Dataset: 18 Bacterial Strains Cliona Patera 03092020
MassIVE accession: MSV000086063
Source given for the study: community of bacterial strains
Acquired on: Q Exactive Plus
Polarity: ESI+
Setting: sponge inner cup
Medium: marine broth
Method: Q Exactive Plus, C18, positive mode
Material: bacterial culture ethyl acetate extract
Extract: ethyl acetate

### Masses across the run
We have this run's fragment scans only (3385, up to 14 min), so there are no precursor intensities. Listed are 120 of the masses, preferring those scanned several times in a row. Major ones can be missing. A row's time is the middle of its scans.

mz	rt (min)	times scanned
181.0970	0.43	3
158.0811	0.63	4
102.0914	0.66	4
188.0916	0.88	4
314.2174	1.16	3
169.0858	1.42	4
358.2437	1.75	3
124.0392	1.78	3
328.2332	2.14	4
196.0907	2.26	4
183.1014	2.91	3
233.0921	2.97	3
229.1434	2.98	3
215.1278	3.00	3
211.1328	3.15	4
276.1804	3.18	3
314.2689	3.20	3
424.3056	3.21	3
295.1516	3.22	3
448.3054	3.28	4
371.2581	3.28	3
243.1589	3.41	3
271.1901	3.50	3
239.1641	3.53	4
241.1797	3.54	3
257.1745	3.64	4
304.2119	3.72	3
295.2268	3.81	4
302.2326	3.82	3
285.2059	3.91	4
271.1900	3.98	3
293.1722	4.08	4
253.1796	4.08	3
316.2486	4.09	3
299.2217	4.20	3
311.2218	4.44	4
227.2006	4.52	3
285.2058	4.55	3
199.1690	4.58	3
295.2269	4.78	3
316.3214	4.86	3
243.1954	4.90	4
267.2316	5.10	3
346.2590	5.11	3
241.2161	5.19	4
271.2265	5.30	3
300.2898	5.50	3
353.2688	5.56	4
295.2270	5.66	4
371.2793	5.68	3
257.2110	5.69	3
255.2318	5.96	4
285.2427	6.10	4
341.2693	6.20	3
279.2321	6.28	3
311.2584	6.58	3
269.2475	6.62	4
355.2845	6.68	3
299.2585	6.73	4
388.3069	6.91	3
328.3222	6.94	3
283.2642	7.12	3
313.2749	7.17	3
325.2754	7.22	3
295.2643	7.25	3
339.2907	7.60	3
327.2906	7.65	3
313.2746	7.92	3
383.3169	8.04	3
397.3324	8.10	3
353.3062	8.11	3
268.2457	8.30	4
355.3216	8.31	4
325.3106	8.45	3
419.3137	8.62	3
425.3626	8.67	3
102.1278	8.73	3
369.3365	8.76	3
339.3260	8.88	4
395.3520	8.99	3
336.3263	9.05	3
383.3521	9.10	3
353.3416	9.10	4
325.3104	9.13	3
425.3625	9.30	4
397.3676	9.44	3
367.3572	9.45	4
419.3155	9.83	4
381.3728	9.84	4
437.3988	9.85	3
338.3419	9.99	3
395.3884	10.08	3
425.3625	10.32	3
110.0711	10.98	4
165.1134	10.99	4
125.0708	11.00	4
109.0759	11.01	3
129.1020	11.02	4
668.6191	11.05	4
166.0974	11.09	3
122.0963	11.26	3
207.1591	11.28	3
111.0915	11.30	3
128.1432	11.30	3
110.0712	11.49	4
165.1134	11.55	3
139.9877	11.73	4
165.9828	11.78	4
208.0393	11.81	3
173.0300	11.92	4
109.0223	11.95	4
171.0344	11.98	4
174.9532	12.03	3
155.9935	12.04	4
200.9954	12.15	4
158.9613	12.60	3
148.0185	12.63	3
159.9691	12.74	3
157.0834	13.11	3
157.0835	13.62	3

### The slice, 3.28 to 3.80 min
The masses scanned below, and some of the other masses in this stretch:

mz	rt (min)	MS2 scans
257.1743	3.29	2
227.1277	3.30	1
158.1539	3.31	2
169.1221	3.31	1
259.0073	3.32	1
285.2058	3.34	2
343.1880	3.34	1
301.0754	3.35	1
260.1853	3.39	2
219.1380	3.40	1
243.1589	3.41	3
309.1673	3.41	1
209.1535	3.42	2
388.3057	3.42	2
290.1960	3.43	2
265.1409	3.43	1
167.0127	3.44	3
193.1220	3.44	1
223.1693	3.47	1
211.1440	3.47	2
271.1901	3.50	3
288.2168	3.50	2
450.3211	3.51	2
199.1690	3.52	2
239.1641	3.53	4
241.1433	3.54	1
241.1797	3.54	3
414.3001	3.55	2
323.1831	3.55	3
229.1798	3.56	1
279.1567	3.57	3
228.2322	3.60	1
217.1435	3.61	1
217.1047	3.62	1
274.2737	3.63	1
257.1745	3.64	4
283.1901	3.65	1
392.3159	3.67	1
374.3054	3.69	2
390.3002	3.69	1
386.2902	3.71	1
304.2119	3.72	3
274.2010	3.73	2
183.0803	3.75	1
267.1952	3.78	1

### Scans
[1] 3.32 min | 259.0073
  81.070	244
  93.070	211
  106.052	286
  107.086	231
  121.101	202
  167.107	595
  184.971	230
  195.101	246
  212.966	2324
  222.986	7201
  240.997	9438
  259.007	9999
[M+H]+ of C9H11BrN2O2; best candidate, uncertain: 5-bromo-2-[ethyl(methyl)amino]pyridine-3-carboxylic acid, CCN(C)c1ncc(Br)cc1C(=O)O.
Annotated peaks:
  212.966 C7H6BrN2O+ (C2H6O lost)
  222.986 C9H8BrN2+ (2 H2O lost)
  240.997 C9H10BrN2O+ (H2O lost)
  259.007 precursor
Structure candidates for C9H11BrN2O2 [M+H]+, most likely first:
  5-bromo-2-[ethyl(methyl)amino]pyridine-3-carboxylic acid, CCN(C)c1ncc(Br)cc1C(=O)O, p=0.65
  other, p=0.35

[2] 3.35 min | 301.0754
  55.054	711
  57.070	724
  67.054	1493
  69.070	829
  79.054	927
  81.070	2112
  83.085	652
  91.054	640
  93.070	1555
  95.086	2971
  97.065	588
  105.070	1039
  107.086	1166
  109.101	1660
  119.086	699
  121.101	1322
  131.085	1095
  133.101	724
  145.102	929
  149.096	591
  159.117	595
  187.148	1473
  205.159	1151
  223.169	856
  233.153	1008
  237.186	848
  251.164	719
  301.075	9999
Low-mass fragments fit 159.117 C12H15+, 149.096 C10H13O+, 145.102 C11H13+, 133.101 C10H13+, 131.085 C10H11+, 119.086 C9H11+, 109.101 C8H13+, 107.086 C8H11+, 105.070 C8H9+, 97.065 C6H9O+, 95.086 C7H11+, 93.070 C7H9+, 91.054 C7H7+, 83.085 C6H11+, 81.070 C6H9+, 79.054 C6H7+, 69.070 C5H9+, 67.054 C5H7+, 57.070 C4H9+, 55.054 C4H7+. Formula candidates: C15H19Cl2O2+ 0.25; C14H13N4O2S+ 0.09.

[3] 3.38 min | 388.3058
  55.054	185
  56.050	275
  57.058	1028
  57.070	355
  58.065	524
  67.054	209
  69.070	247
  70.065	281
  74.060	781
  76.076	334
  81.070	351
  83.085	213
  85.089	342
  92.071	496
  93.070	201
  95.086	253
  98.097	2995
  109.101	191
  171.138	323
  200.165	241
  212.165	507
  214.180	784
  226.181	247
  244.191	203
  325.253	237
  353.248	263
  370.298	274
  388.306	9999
Tentative composition C21H42NO5+. A better scan would help confirm this.
Annotated peaks:
  55.054 C4H7+
  56.050 C3H6N+
  57.070 C4H9+
  58.065 C3H8N+
  67.054 C5H7+
  69.070 C5H9+
  70.065 C4H8N+
  74.060 C3H8NO+
  76.076 C3H10NO+
  81.070 C6H9+
  83.085 C6H11+
  92.071 C3H10NO2+
  93.070 C7H9+
  95.086 C7H11+
  98.097 C6H12N+
  109.101 C8H13+
  171.138 C10H19O2+
  200.165 C11H22NO2+
  212.165 C12H22NO2+
  214.180 C12H24NO2+
  226.181 C13H24NO2+
  244.191 C13H26NO3+
  388.306 precursor

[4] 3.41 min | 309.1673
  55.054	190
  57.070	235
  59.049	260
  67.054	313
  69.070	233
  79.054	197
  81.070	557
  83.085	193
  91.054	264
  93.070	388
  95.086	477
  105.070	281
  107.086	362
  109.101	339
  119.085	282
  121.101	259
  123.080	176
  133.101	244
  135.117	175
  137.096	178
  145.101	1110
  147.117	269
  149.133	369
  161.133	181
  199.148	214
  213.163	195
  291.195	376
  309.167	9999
C15H26NaO5+; most likely C15H26O5 as [M+Na]+. No structure assigned.
Annotated peaks:
  55.054 C4H7+
  57.070 C4H9+
  59.049 C3H7O+
  67.054 C5H7+
  69.070 C5H9+
  79.054 C6H7+
  81.070 C6H9+
  83.085 C6H11+
  91.054 C7H7+
  93.070 C7H9+
  95.086 C7H11+
  105.070 C8H9+
  107.086 C8H11+
  109.101 C8H13+
  119.085 C9H11+
  123.080 C8H11O+
  133.101 C10H13+
  135.117 C10H15+
  137.096 C9H13O+
  145.101 C11H13+
  147.117 C11H15+
  149.133 C11H17+
  161.133 C12H17+
  309.167 precursor

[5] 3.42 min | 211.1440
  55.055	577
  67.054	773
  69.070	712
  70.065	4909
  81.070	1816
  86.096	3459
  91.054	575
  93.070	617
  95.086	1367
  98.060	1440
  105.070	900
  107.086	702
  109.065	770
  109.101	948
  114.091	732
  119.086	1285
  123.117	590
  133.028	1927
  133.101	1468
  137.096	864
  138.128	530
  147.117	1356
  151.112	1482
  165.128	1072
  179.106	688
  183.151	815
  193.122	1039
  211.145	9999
Likely Cyclo(proline-leucine), CC(C)CC1NC(=O)C2CCCN2C1=O or a close isomer (C11H18N2O2, [M+H]+). Class: Carboxylic acids and derivatives.
Annotated peaks:
  55.055 C4H7+
  67.054 C5H7+
  69.070 C5H9+
  70.065 C4H8N+
  81.070 C6H9+
  86.096 C5H12N+
  91.054 C7H7+
  93.070 C7H9+
  95.086 C7H11+
  98.060 C5H8NO+
  105.070 C8H9+
  107.086 C8H11+
  109.065 C7H9O+
  109.101 C8H13+
  114.091 C6H12NO+ (C5H7NO lost)
  119.086 C9H11+ (C2H8N2O2 lost)
  123.117 C9H15+ (C2H4N2O2 lost)
  133.101 C10H13+ (CH6N2O2 lost)
  137.096 C9H13O+ (C2H6N2O lost)
  138.128 C9H16N+ (C2H3NO2 lost)
  151.112 C10H15O+ (CH4N2O lost)
  211.145 precursor
Structure candidates for C11H18N2O2 [M+H]+, most likely first:
  Cyclo(proline-leucine), CC(C)CC1NC(=O)C2CCCN2C1=O, p=0.46
  other, p=0.54

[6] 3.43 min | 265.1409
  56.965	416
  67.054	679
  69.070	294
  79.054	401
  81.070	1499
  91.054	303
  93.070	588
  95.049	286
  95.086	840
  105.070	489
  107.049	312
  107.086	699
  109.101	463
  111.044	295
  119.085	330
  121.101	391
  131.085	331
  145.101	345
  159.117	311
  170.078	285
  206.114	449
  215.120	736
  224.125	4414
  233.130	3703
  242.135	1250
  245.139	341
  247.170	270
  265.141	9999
Tentative composition C13H22NaO4+.

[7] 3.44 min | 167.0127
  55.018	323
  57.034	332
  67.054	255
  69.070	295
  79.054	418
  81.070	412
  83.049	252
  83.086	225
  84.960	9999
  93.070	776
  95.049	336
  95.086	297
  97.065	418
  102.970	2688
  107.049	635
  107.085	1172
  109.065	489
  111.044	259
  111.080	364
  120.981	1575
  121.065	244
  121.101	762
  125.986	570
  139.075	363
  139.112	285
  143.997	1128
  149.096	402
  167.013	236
Reads as inorganic or metal-containing ion. A better scan would help confirm this.

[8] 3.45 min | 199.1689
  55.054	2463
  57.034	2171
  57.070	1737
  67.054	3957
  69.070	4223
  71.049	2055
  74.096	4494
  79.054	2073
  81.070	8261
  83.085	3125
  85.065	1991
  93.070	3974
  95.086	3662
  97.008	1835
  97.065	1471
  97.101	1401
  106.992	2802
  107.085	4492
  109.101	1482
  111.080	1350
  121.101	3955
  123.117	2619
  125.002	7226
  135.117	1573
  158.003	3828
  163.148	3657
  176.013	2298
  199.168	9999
Losses from the precursor: 2 H2O to 163.148. Low-mass fragments fit 123.117 C9H15+, 109.101 C8H13+, 97.101 C7H13+, 97.065 C6H9O+, 95.086 C7H11+, 83.085 C6H11+, 81.070 C6H9+, 69.070 C5H9+, 67.054 C5H7+, 57.070 C4H9+, 57.034 C3H5O+, 55.054 C4H7+.

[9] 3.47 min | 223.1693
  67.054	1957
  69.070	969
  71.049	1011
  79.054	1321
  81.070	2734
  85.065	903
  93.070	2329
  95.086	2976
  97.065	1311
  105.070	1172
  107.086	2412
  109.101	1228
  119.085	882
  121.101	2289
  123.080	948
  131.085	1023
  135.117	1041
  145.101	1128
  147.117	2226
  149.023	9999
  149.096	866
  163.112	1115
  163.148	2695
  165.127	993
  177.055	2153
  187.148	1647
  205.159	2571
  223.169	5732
Ion formula C14H23O2+; adduct and structure open.
Annotated peaks:
  67.054 C5H7+
  69.070 C5H9+
  71.049 C4H7O+
  79.054 C6H7+
  81.070 C6H9+
  85.065 C5H9O+
  93.070 C7H9+
  95.086 C7H11+
  97.065 C6H9O+
  105.070 C8H9+
  107.086 C8H11+
  109.101 C8H13+
  119.085 C9H11+
  123.080 C8H11O+
  135.117 C10H15+ (C4H8O2 lost)
  145.101 C11H13+
  147.117 C11H15+ (C3H8O2 lost)
  149.096 C10H13O+ (C4H10O lost)
  163.112 C11H15O+ (C3H8O lost)
  163.148 C12H19+ (C2H4O2 lost)
  165.127 C11H17O+ (C3H6O lost)
  187.148 C14H19+ (2 H2O lost)
  205.159 C14H21O+ (H2O lost)
  223.169 precursor

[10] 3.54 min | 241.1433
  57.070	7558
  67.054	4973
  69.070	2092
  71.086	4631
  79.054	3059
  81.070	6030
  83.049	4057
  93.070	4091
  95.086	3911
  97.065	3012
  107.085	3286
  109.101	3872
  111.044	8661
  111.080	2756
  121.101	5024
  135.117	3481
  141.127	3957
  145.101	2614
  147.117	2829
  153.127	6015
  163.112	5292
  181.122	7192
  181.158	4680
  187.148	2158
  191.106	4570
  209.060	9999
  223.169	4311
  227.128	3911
Ion formula C13H21O4+; adduct and structure open.
Annotated peaks:
  57.070 C4H9+
  67.054 C5H7+
  69.070 C5H9+
  71.086 C5H11+
  79.054 C6H7+
  81.070 C6H9+
  83.049 C5H7O+
  93.070 C7H9+
  95.086 C7H11+
  97.065 C6H9O+
  107.085 C8H11+
  109.101 C8H13+
  111.044 C6H7O2+
  111.080 C7H11O+
  135.117 C10H15+
  141.127 C9H17O+
  145.101 C11H13+
  147.117 C11H15+ (C2H6O4 lost)
  153.127 C10H17O+ (C3H4O3 lost)
  163.112 C11H15O+ (C2H6O3 lost)
  181.122 C11H17O2+ (C2H4O2 lost)
  191.106 C12H15O2+
  227.128 C12H19O4+ (CH2 lost)

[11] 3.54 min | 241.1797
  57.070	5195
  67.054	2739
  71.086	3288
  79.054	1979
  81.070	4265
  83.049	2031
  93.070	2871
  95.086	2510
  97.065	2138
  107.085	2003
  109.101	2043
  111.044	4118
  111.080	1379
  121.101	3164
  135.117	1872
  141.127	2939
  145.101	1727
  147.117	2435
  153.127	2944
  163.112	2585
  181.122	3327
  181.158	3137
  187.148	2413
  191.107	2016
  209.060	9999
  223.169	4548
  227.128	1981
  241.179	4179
Ion formula C14H25O3+; adduct and structure open.
Annotated peaks:
  57.070 C4H9+
  67.054 C5H7+
  71.086 C5H11+
  79.054 C6H7+
  81.070 C6H9+
  83.049 C5H7O+
  93.070 C7H9+
  95.086 C7H11+
  97.065 C6H9O+
  107.085 C8H11+
  109.101 C8H13+
  111.044 C6H7O2+
  111.080 C7H11O+
  135.117 C10H15+
  141.127 C9H17O+
  145.101 C11H13+
  147.117 C11H15+
  153.127 C10H17O+ (C4H8O2 lost)
  163.112 C11H15O+
  181.122 C11H17O2+ (C3H8O lost)
  181.158 C12H21O+ (C2H4O2 lost)
  187.148 C14H19+ (3 H2O lost)
  223.169 C14H23O2+ (H2O lost)
  241.179 precursor

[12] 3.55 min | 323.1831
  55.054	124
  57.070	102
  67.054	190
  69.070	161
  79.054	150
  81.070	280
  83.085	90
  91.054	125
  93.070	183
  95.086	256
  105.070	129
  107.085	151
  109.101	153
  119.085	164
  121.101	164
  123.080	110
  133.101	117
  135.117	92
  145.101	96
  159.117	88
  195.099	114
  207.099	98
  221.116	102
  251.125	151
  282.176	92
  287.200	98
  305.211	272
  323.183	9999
C16H28NaO5+; most likely C16H28O5 as [M+Na]+. No structure assigned.
Annotated peaks:
  55.054 C4H7+
  57.070 C4H9+
  67.054 C5H7+
  69.070 C5H9+
  79.054 C6H7+
  81.070 C6H9+
  83.085 C6H11+
  91.054 C7H7+
  93.070 C7H9+
  95.086 C7H11+
  105.070 C8H9+
  107.085 C8H11+
  109.101 C8H13+
  119.085 C9H11+
  123.080 C8H11O+
  133.101 C10H13+
  135.117 C10H15+
  145.101 C11H13+
  159.117 C12H15+
  195.099 C9H16NaO3+
  207.099 C10H16NaO3+
  221.116 C11H18NaO3+
  251.125 C12H20NaO4+ (C4H8O lost)
  323.183 precursor

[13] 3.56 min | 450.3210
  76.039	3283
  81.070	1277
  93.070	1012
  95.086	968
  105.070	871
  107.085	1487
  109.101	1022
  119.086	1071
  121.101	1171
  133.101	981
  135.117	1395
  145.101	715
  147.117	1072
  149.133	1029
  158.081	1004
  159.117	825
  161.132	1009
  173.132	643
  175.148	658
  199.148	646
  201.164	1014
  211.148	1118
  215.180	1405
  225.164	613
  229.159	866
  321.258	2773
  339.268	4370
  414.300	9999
Glycoursodeoxycholic acid, CC(CCC(=O)NCC(=O)O)C1CCC2C3C(O)CC4CC(O)CCC4(C)C3CCC12C or a close isomer (C26H43NO5, [M+H]+). Class: Steroids and steroid derivatives.
Annotated peaks:
  76.039 C2H6NO2+
  81.070 C6H9+
  93.070 C7H9+
  95.086 C7H11+
  105.070 C8H9+
  107.085 C8H11+
  109.101 C8H13+
  119.086 C9H11+
  133.101 C10H13+
  135.117 C10H15+
  145.101 C11H13+
  147.117 C11H15+
  149.133 C11H17+
  158.081 C7H12NO3+
  159.117 C12H15+
  161.132 C12H17+
  173.132 C13H17+
  175.148 C13H19+
  199.148 C15H19+
  201.164 C15H21+
  211.148 C16H19+
  215.180 C16H23+
  225.164 C17H21+
  229.159 C16H21O+
  321.258 C24H33+
  339.268 C24H35O+
  414.300 C26H40NO3+ (2 H2O lost)

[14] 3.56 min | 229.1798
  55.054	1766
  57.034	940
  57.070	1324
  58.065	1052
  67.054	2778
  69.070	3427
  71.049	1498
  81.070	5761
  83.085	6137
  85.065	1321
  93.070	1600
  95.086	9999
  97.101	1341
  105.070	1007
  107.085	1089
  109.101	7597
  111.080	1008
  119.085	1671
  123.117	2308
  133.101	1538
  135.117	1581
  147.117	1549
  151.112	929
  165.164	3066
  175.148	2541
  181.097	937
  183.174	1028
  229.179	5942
C13H25O3+; most likely C13H24O3 as [M+H]+. No structure assigned.
Annotated peaks:
  55.054 C4H7+
  57.034 C3H5O+
  57.070 C4H9+
  67.054 C5H7+
  69.070 C5H9+
  71.049 C4H7O+
  81.070 C6H9+
  83.085 C6H11+
  85.065 C5H9O+
  93.070 C7H9+
  95.086 C7H11+
  97.101 C7H13+
  105.070 C8H9+
  107.085 C8H11+
  109.101 C8H13+
  111.080 C7H11O+
  119.085 C9H11+
  123.117 C9H15+
  133.101 C10H13+
  135.117 C10H15+
  147.117 C11H15+
  151.112 C10H15O+
  165.164 C12H21+ (CH2O2 + H2O lost)
  175.148 C13H19+ (3 H2O lost)
  183.174 C12H23O+ (CH2O2 lost)
  229.179 precursor
Structure candidates for C13H24O3 [M+H]+, most likely first:
  12-keto tridecanoic acid, CC(=O)CCCCCCCCCCC(=O)O, p=0.15
  other, p=0.85

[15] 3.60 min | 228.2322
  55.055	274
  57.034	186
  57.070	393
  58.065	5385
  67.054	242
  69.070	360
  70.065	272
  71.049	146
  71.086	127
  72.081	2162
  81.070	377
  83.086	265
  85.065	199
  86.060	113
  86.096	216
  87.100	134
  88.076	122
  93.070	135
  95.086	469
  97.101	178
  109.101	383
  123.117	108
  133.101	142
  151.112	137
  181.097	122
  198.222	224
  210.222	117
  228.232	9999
Ion formula C14H30NO+; adduct and structure open.
Annotated peaks:
  55.055 C4H7+
  57.070 C4H9+
  58.065 C3H8N+
  67.054 C5H7+
  69.070 C5H9+
  70.065 C4H8N+
  72.081 C4H10N+
  81.070 C6H9+
  83.086 C6H11+
  86.096 C5H12N+
  95.086 C7H11+
  109.101 C8H13+
  198.222 C13H28N+ (CH2O lost)
  228.232 precursor

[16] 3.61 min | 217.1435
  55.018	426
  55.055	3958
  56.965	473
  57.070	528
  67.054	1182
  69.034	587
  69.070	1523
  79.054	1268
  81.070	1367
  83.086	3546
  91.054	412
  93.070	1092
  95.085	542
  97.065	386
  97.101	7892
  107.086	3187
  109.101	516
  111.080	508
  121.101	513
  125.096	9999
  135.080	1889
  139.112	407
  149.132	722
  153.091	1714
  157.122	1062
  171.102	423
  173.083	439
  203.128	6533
[M+H]+ of C11H20O4; best candidate, uncertain: Dimethyl azelate, COC(=O)CCCCCCCC(=O)OC. Class: Fatty Acyls.
Annotated peaks:
  55.018 C3H3O+
  55.055 C4H7+
  57.070 C4H9+
  67.054 C5H7+
  69.034 C4H5O+
  69.070 C5H9+
  79.054 C6H7+
  81.070 C6H9+
  83.086 C6H11+
  91.054 C7H7+
  93.070 C7H9+
  95.085 C7H11+
  97.101 C7H13+
  107.086 C8H11+
  109.101 C8H13+
  111.080 C7H11O+
  125.096 C8H13O+ (C3H8O3 lost)
  135.080 C9H11O+
  139.112 C9H15O+ (C2H6O3 lost)
  153.091 C9H13O2+
  157.122 C9H17O2+ (C2H4O2 lost)
  171.102 C9H15O3+ (C2H6O lost)
  203.128 C10H19O4+ (CH2 lost)
Structure candidates for C11H20O4 [M+H]+, most likely first:
  Dimethyl azelate, COC(=O)CCCCCCCC(=O)OC, p=0.69
  10-Methoxy-10-oxodecanoic acid, COC(=O)CCCCCCCCC(=O)O, p=0.04
  other, p=0.27

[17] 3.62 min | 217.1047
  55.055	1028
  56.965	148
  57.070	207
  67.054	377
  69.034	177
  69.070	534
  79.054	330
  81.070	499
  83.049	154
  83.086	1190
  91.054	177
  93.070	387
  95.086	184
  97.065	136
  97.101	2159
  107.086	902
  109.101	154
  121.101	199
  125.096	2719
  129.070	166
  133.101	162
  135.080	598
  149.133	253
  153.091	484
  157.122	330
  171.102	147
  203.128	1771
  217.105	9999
C8H18NaO5+; most likely C8H18O5 as [M+Na]+. No structure assigned.
Annotated peaks:
  55.055 C4H7+
  57.070 C4H9+
  67.054 C5H7+
  69.034 C4H5O+
  69.070 C5H9+
  79.054 C6H7+
  81.070 C6H9+
  83.049 C5H7O+
  83.086 C6H11+
  91.054 C7H7+
  93.070 C7H9+
  95.086 C7H11+
  97.065 C6H9O+
  97.101 C7H13+
  107.086 C8H11+
  109.101 C8H13+
  125.096 C8H13O+
  217.105 precursor

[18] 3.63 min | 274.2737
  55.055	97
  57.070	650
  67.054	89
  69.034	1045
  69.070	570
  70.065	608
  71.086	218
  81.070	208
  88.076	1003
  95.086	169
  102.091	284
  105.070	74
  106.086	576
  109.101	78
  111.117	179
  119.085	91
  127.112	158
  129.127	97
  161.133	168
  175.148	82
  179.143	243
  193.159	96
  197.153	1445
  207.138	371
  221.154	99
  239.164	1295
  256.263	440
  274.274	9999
Tentative composition C16H36NO2+.
Annotated peaks:
  55.055 C4H7+
  57.070 C4H9+
  67.054 C5H7+
  69.034 C4H5O+
  69.070 C5H9+
  71.086 C5H11+
  81.070 C6H9+
  95.086 C7H11+
  109.101 C8H13+
  111.117 C8H15+
  127.112 C8H15O+
  129.127 C8H17O+
  256.263 C16H34NO+ (H2O lost)
  274.274 precursor

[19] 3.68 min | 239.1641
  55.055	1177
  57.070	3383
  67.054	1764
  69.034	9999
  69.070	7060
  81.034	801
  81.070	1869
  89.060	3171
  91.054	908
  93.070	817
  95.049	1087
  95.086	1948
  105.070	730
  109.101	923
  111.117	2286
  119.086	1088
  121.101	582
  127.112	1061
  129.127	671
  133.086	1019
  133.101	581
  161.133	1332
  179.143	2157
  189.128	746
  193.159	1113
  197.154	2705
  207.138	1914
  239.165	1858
Ion formula C14H23O3+; adduct and structure open.
Annotated peaks:
  55.055 C4H7+
  57.070 C4H9+
  67.054 C5H7+
  69.034 C4H5O+
  69.070 C5H9+
  81.034 C5H5O+
  81.070 C6H9+
  91.054 C7H7+
  93.070 C7H9+
  95.049 C6H7O+
  95.086 C7H11+
  105.070 C8H9+
  109.101 C8H13+
  111.117 C8H15+
  119.086 C9H11+
  127.112 C8H15O+
  129.127 C8H17O+
  133.101 C10H13+
  161.133 C12H17+ (C2H6O3 lost)
  179.143 C12H19O+ (C2H4O2 lost)
  189.128 C13H17O+
  193.159 C13H21O+ (CH2O2 lost)
  197.154 C12H21O2+ (C2H2O lost)
  207.138 C13H19O2+ (CH4O lost)
  239.165 precursor

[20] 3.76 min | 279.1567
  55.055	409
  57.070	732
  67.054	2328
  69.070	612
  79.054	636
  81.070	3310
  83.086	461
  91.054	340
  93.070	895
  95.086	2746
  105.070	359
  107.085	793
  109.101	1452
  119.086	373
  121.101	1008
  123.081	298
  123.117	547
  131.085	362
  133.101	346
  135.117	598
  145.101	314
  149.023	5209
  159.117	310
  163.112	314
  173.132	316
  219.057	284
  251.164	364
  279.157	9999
Tentative composition C14H24NaO4+.
Annotated peaks:
  55.055 C4H7+
  57.070 C4H9+
  67.054 C5H7+
  69.070 C5H9+
  79.054 C6H7+
  81.070 C6H9+
  83.086 C6H11+
  91.054 C7H7+
  93.070 C7H9+
  95.086 C7H11+
  105.070 C8H9+
  107.085 C8H11+
  109.101 C8H13+
  119.086 C9H11+
  123.081 C8H11O+
  123.117 C9H15+
  131.085 C10H11+
  133.101 C10H13+
  135.117 C10H15+
  145.101 C11H13+
  159.117 C12H15+
  163.112 C11H15O+
  173.132 C13H17+
  279.157 precursor

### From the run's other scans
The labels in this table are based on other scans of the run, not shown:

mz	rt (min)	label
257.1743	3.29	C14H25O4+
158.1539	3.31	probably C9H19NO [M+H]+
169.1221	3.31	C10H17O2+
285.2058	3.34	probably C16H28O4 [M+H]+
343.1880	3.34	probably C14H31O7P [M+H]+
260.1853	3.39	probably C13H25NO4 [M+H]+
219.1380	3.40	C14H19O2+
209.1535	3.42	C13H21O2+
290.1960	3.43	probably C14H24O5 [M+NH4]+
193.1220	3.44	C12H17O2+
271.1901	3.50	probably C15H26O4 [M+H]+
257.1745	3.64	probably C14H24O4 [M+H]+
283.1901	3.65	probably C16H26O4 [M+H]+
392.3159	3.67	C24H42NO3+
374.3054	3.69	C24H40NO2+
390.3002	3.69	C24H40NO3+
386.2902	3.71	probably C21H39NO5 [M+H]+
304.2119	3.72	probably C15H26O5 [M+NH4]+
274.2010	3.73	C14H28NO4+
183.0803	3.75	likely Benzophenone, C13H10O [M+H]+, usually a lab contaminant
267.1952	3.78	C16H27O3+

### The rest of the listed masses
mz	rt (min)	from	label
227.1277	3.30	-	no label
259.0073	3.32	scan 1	tentatively 5-bromo-2-[ethyl(methyl)amino]pyridine-3-carboxylic acid, C9H11BrN2O2 [M+H]+
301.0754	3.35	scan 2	no label
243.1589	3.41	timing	probably [M+H-NH3]+ of the molecule that gives 260.1853 (C13H25NO4)
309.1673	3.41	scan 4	probably C15H26O5 [M+Na]+
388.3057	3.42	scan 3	tentatively C21H42NO5+
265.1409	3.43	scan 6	tentatively C13H22NaO4+
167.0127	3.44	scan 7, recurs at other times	probably an inorganic or metal-containing ion (perhaps background, or a peak's tail)
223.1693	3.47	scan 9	C14H23O2+
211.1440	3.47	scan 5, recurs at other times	likely Cyclo(proline-leucine) or an isomer, C11H18N2O2 [M+H]+ (perhaps background, or a peak's tail)
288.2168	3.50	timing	probably [M+NH4]+ of the molecule that gives 271.1901 (C15H26O4)
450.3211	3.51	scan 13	Glycoursodeoxycholic acid or an isomer, C26H43NO5 [M+H]+
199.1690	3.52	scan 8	no label
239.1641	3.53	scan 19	C14H23O3+
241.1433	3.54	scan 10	C13H21O4+
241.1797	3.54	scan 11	C14H25O3+
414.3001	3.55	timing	probably [M+H-2H2O]+ of the molecule that gives 450.3211 (Glycoursodeoxycholic acid or an isomer)
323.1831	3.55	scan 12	probably C16H28O5 [M+Na]+
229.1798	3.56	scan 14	probably C13H24O3 [M+H]+
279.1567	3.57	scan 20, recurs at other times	tentatively C14H24NaO4+ (perhaps background, or a peak's tail)
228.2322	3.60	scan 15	C14H30NO+
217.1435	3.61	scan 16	tentatively Dimethyl azelate, C11H20O4 [M+H]+
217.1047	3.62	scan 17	probably C8H18O5 [M+Na]+
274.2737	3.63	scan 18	tentatively C16H36NO2+

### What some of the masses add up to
- At 3.39 min, 2 masses probably come from one molecule, C13H25NO4: 260.1853 [M+H]+ and 243.1589 [M+H-NH3]+.
- At 3.50 min, 2 masses probably come from one molecule, C15H26O4: 271.1901 [M+H]+ and 288.2168 [M+NH4]+.
- At 3.51 min, 2 masses probably come from one molecule, Glycoursodeoxycholic acid or an isomer (C26H43NO5): 450.3211 [M+H]+ and 414.3001 [M+H-2H2O]+.